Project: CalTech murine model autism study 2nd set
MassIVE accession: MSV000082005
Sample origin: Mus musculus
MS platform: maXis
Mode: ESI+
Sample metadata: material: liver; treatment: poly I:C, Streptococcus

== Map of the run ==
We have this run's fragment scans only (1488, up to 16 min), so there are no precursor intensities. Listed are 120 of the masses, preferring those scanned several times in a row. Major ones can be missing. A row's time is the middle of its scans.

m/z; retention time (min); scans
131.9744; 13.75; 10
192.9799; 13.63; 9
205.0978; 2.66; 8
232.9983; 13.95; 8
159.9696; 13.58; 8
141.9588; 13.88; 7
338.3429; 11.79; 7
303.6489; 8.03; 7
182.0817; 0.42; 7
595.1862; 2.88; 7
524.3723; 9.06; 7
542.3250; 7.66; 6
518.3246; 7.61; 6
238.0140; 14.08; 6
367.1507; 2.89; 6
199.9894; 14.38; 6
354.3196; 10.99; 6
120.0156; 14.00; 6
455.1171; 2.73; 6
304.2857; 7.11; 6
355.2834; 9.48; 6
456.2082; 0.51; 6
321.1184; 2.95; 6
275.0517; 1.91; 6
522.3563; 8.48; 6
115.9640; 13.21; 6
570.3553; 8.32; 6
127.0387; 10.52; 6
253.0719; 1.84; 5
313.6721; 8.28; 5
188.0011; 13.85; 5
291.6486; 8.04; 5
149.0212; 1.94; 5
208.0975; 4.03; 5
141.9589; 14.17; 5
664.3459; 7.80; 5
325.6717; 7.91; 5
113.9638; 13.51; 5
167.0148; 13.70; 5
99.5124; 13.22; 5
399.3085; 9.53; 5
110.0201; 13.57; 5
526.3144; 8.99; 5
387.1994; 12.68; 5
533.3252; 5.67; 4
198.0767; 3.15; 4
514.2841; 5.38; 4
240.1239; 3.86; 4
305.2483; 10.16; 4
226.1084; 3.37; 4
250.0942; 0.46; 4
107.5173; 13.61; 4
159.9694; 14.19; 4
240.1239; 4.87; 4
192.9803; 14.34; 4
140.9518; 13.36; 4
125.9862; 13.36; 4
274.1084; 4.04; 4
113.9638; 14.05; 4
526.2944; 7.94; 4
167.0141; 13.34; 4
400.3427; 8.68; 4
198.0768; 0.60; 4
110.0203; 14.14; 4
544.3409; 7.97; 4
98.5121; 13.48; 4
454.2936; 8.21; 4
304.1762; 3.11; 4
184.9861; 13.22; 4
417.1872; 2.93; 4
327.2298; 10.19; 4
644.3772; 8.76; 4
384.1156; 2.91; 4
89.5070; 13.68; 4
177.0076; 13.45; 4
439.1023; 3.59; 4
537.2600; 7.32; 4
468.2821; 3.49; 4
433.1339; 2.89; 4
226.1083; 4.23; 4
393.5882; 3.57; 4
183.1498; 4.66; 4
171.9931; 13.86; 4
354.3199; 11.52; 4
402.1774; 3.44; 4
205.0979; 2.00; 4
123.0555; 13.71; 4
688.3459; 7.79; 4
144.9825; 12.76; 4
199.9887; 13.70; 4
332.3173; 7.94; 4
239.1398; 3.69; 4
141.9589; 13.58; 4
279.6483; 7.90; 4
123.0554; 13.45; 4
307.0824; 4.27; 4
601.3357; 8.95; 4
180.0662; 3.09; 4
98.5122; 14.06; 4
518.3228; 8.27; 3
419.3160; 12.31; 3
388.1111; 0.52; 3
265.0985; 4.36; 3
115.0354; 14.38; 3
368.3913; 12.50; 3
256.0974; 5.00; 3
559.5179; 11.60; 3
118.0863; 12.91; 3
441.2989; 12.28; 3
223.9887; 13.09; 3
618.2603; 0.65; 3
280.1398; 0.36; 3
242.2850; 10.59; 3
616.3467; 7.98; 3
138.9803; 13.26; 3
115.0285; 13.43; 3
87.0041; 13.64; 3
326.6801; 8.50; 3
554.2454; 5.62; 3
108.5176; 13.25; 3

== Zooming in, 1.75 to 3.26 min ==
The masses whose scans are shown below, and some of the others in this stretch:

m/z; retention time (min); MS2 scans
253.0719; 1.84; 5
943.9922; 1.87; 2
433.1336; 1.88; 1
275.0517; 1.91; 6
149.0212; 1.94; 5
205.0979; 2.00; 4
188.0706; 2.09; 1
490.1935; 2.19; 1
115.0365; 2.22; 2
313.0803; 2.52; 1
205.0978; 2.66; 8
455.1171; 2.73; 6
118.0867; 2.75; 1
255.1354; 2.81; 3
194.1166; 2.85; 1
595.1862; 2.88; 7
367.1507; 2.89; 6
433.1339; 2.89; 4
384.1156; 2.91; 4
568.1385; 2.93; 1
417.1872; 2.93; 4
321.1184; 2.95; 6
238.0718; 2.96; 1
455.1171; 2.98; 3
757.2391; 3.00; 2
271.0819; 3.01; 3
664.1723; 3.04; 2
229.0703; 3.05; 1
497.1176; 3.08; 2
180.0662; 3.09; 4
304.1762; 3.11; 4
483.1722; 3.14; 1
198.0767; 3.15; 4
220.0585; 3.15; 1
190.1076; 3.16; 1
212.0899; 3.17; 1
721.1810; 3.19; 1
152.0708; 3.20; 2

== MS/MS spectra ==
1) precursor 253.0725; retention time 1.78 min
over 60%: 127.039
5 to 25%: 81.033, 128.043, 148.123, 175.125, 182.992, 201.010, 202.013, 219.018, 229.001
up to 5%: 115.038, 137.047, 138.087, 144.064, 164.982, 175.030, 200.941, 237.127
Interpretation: Possibly a dimer of the ion at 127.039. Formula candidates: C12H13O6+ 0.11.

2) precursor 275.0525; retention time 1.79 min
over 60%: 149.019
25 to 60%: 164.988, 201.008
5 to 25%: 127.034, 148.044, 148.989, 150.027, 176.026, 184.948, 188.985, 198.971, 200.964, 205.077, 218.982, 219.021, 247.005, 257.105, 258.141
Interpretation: Ion formula C12H12NaO6+; adduct and structure open. This ion alone may not settle the call. Much of the strong signal is not assigned to this ion.

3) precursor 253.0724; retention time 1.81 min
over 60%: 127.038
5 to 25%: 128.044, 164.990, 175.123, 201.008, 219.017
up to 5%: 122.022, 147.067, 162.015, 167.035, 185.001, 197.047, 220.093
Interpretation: Ion formula C12H13O6+; adduct and structure open. Confidence 0.96.
Annotated peaks:
- m/z 127.038 C6H7O3+
- m/z 167.035 C8H7O4+

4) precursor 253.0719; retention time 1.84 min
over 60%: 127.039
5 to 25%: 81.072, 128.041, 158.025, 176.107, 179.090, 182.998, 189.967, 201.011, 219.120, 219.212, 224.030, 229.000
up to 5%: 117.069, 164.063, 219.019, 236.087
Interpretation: Ion formula C12H13O6+; adduct and structure open. A better scan would help confirm this. Confidence 0.94.
Annotated peaks:
- m/z 127.039 C6H7O3+

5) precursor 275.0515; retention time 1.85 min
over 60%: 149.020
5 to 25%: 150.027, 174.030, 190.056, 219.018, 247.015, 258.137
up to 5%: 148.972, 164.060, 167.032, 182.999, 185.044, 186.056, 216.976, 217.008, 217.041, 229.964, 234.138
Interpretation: Ion formula probably C12H12NaO6+. This ion alone may not settle the call. Confidence 0.89.
Annotated peaks:
- m/z 149.020 C6H6NaO3+
- m/z 167.032 C6H8NaO4+
- m/z 185.044 C8H9O5+

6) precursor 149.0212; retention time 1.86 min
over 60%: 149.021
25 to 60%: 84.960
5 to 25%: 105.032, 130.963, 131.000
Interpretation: Likely inorganic or metal-containing ion. Confidence 0.80.

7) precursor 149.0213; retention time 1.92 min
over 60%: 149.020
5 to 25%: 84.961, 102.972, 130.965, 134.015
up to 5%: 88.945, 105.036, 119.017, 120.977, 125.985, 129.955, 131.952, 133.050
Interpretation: Likely inorganic or metal-containing ion. A better scan would help confirm this. Confidence 0.77.

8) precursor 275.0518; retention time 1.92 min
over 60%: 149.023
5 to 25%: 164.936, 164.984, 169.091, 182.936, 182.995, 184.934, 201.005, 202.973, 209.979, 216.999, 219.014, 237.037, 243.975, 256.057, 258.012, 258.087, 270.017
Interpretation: Formula candidates: C9H11N2O8+ 0.16.

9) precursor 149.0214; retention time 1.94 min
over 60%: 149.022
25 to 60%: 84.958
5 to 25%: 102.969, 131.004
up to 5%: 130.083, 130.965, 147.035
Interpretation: Likely inorganic or metal-containing ion. Confidence 0.80.

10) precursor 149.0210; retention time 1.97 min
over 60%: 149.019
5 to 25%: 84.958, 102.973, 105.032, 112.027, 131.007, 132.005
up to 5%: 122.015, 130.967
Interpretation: Likely inorganic or metal-containing ion. A better scan would help confirm this. Confidence 0.73.

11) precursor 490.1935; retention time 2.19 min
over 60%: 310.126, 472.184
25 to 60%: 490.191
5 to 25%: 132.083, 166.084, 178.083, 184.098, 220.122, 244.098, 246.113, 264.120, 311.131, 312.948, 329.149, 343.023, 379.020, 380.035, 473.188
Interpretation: C21H32NO12+; most likely C21H31NO12 as [M+H]+. No structure assigned. Confidence 0.92.
Annotated peaks:
- m/z 184.098 C9H14NO3+
- m/z 244.098 C14H14NO3+
- m/z 246.113 C14H16NO3+
- m/z 329.149 C15H23NO7+•
- m/z 472.184 C21H30NO11+
- m/z 490.191 C21H32NO12+ (precursor)

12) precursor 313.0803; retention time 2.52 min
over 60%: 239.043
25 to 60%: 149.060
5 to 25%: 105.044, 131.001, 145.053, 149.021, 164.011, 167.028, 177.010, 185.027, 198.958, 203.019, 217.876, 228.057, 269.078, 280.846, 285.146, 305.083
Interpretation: Formula candidates: C14H12F3N2O3+ 0.19. By mass alone: 105.044 C6H5N2+.

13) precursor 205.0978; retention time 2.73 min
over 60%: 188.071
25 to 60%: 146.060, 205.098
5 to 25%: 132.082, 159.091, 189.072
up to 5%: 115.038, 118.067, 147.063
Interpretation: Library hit: Tryptophan; C11H12N2O2; [M+H]+; NC(Cc1c[nH]c2ccccc12)C(=O)O. The isomer O=C(O)CNCc1c[nH]c2ccccc12 fits about as well. Compound class: Organoheterocyclic compounds > Indoles and derivatives.
Annotated peaks:
- m/z 146.060 C9H8NO+
- m/z 159.091 C10H11N2+
- m/z 188.071 C11H10NO2+
- m/z 205.098 C11H13N2O2+ (precursor)

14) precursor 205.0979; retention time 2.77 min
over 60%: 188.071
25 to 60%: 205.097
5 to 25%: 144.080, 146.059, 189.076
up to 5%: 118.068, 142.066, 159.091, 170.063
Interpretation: [M+H]+, C11H12N2O2, C(c1c[nH]c2ccccc12)C(N)C(=O)O, Tryptophan [level 2] The isomer O=C(O)CNCc1c[nH]c2ccccc12 fits about as well. (Organoheterocyclic compounds > Indoles and derivatives).
Annotated peaks:
- m/z 146.059 C9H8NO+
- m/z 188.071 C11H10NO2+
- m/z 205.097 C11H13N2O2+ (precursor)

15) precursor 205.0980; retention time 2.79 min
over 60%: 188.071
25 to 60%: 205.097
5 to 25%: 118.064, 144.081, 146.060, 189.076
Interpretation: Ion formula C11H13N2O2+; adduct and structure open. Confidence 1.00. Likely class: Indoles and derivatives.
Annotated peaks:
- m/z 118.064 C8H8N+
- m/z 144.081 C10H10N+
- m/z 146.060 C9H8NO+
- m/z 188.071 C11H10NO2+
- m/z 205.097 C11H13N2O2+ (precursor)

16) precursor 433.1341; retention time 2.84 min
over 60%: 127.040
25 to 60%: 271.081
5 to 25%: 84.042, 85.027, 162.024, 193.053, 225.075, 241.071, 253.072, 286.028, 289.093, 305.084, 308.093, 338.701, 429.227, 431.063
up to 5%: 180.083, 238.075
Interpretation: C18H25O12+; most likely C18H24O12 as [M+H]+. No structure assigned. Confidence 0.91.
Annotated peaks:
- m/z 127.040 C6H7O3+
- m/z 225.075 C11H13O5+
- m/z 241.071 C11H13O6+
- m/z 253.072 C12H13O6+
- m/z 271.081 C12H15O7+
- m/z 289.093 C12H17O8+

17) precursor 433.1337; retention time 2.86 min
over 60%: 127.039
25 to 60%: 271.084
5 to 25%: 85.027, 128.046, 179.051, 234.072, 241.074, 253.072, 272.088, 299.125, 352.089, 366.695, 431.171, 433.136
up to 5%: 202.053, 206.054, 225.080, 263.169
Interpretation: C18H25O12+; most likely C18H24O12 as [M+H]+. No structure assigned. Confidence 0.92.
Annotated peaks:
- m/z 127.039 C6H7O3+
- m/z 253.072 C12H13O6+
- m/z 433.136 C18H25O12+ (precursor)

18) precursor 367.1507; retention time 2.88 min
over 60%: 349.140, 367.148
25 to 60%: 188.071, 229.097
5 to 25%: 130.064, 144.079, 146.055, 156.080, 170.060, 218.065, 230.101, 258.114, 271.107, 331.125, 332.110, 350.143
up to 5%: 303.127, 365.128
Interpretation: C17H23N2O7+; most likely C17H22N2O7 as [M+H]+. No structure assigned. Confidence 0.93.
Annotated peaks:
- m/z 130.064 C9H8N+
- m/z 156.080 C11H10N+
- m/z 170.060 C11H8NO+
- m/z 188.071 C11H10NO2+
- m/z 218.065 C8H12NO6+
- m/z 229.097 C13H13N2O2+
- m/z 258.114 C15H16NO3+
- m/z 271.107 C15H15N2O3+
- m/z 349.140 C17H21N2O6+
- m/z 367.148 C17H23N2O7+ (precursor)

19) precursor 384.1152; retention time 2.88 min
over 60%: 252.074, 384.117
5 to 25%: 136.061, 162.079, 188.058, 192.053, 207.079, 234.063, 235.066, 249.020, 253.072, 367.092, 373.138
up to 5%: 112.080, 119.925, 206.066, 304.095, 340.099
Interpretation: C14H17N5O8, [M+H]+: S-N6-succinyladenosine or an isomer (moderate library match). O=C(O)CC(Nc1ncnc2c1ncn2C1OC(CO)C(O)C1O)C(=O)O. Compound class: Nucleosides, nucleotides, and analogues / Purine nucleosides.
Annotated peaks:
- m/z 162.079 C7H8N5+
- m/z 188.058 C8H6N5O+
- m/z 206.066 C7H12NO6+
- m/z 252.074 C9H10N5O4+
- m/z 384.117 C14H18N5O8+ (precursor)

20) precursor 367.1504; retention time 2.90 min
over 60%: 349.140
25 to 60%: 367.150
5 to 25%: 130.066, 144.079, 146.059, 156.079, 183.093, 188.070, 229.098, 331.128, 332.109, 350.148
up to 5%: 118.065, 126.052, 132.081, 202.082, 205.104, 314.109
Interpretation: C17H23N2O7+; most likely C17H22N2O7 as [M+H]+. No structure assigned. Confidence 0.91.
Annotated peaks:
- m/z 118.065 C8H8N+
- m/z 130.066 C9H8N+
- m/z 132.081 C9H10N+
- m/z 183.093 C12H11N2+
- m/z 188.070 C11H10NO2+
- m/z 229.098 C13H13N2O2+
- m/z 331.128 C17H19N2O5+
- m/z 349.140 C17H21N2O6+
- m/z 350.148 C17H22N2O6+•
- m/z 367.150 C17H23N2O7+ (precursor)
Possible structures for C17H22N2O7 [M+H]+ (probability):
- 1-beta-D-Glucopyranosyl-L-tryptophan, NC(Cc1cn(C2OC(CO)C(O)C(O)C2O)c2ccccc12)C(=O)O 0.15
- NC(Cc1c[nH]c2ccccc12)C(=O)OC1C(O)OC(CO)C(O)C1O 0.05
- Tryptophan 2-C-mannoside, NC(Cc1c(C2OC(CO)C(O)C(O)C2O)[nH]c2ccccc12)C(=O)O 0.04
- O=CC(NC(Cc1c[nH]c2ccccc12)C(=O)O)C(O)C(O)C(O)CO (in silico) 0.04
- other 0.72

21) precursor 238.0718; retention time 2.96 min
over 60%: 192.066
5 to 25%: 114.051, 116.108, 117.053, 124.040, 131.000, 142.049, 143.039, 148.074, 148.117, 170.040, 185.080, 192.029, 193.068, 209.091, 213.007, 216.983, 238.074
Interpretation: Ion formula probably C11H12NO5+.

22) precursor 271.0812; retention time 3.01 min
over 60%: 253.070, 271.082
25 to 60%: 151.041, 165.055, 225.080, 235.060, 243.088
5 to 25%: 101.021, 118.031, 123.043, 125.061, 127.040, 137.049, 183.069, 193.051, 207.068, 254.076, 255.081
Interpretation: Ion formula C12H15O7+; adduct and structure open. Confidence 0.93.
Annotated peaks:
- m/z 125.061 C7H9O2+
- m/z 127.040 C6H7O3+
- m/z 165.055 C9H9O3+
- m/z 193.051 C10H9O4+
- m/z 235.060 C12H11O5+
- m/z 243.088 C11H15O6+
- m/z 253.070 C12H13O6+
- m/z 271.082 C12H15O7+ (precursor)

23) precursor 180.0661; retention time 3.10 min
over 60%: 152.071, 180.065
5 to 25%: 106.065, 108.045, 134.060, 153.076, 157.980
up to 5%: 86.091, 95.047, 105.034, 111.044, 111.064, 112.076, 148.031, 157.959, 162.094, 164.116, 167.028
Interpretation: Ion formula C9H10NO3+; adduct and structure open. Confidence 1.00.
Annotated peaks:
- m/z 105.034 C7H5O+
- m/z 106.065 C7H8N+
- m/z 108.045 C6H6NO+
- m/z 111.044 C6H7O2+
- m/z 134.060 C8H8NO+
- m/z 152.071 C8H10NO2+
- m/z 180.065 C9H10NO3+ (precursor)

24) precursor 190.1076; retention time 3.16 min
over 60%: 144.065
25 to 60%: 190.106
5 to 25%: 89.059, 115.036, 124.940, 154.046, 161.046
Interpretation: Ion formula C8H16NO4+; adduct and structure open. Confidence 0.93.
Annotated peaks:
- m/z 89.059 C4H9O2+
- m/z 144.065 C6H10NO3+
- m/z 190.106 C8H16NO4+ (precursor)

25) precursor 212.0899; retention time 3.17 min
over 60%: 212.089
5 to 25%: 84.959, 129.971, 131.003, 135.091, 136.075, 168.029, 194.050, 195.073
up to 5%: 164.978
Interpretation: Ion formula C8H15NNaO4+; adduct and structure open. This ion alone may not settle the call.

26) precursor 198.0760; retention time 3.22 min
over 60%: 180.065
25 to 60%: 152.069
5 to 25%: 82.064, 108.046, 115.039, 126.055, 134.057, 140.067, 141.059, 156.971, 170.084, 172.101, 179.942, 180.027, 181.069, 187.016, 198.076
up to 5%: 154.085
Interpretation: Ion formula probably C9H12NO4+. A better scan would help confirm this. Confidence 0.88.
Annotated peaks:
- m/z 108.046 C6H6NO+
- m/z 115.039 C5H7O3+
- m/z 126.055 C6H8NO2+
- m/z 180.065 C9H10NO3+
- m/z 198.076 C9H12NO4+ (precursor)

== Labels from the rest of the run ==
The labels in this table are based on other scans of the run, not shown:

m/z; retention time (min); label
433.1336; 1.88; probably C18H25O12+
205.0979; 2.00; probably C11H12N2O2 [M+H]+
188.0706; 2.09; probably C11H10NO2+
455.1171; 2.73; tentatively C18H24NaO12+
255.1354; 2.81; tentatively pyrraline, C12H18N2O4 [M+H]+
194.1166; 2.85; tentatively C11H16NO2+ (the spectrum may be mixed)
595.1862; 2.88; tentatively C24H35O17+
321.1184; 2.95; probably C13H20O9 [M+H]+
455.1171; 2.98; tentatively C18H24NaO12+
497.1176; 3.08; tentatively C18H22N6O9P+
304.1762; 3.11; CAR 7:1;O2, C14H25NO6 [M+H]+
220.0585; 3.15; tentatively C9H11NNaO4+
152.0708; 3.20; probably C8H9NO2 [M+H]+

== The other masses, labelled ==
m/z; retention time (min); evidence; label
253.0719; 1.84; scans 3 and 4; C12H13O6+
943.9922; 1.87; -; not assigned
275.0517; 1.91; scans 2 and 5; probably C12H12NaO6+ (the spectrum may be mixed)
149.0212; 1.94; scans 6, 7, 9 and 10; probably an inorganic or metal-containing ion
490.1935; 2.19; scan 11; probably C21H31NO12 [M+H]+
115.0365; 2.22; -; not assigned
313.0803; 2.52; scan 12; not assigned
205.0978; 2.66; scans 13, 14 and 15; putatively Tryptophan or an isomer, C11H12N2O2 [M+H]+
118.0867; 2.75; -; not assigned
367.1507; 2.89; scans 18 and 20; probably C17H22N2O7 [M+H]+
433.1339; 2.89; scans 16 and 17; probably C18H24O12 [M+H]+
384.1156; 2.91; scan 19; tentatively S-N6-succinyladenosine or an isomer, C14H17N5O8 [M+H]+
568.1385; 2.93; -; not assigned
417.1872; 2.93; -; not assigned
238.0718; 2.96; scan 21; tentatively C11H12NO5+
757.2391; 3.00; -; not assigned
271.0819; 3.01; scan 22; C12H15O7+
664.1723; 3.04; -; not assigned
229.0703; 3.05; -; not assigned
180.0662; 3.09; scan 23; C9H10NO3+
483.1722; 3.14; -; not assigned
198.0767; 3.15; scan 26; tentatively C9H12NO4+
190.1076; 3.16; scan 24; C8H16NO4+
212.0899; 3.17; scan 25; probably C8H15NNaO4+
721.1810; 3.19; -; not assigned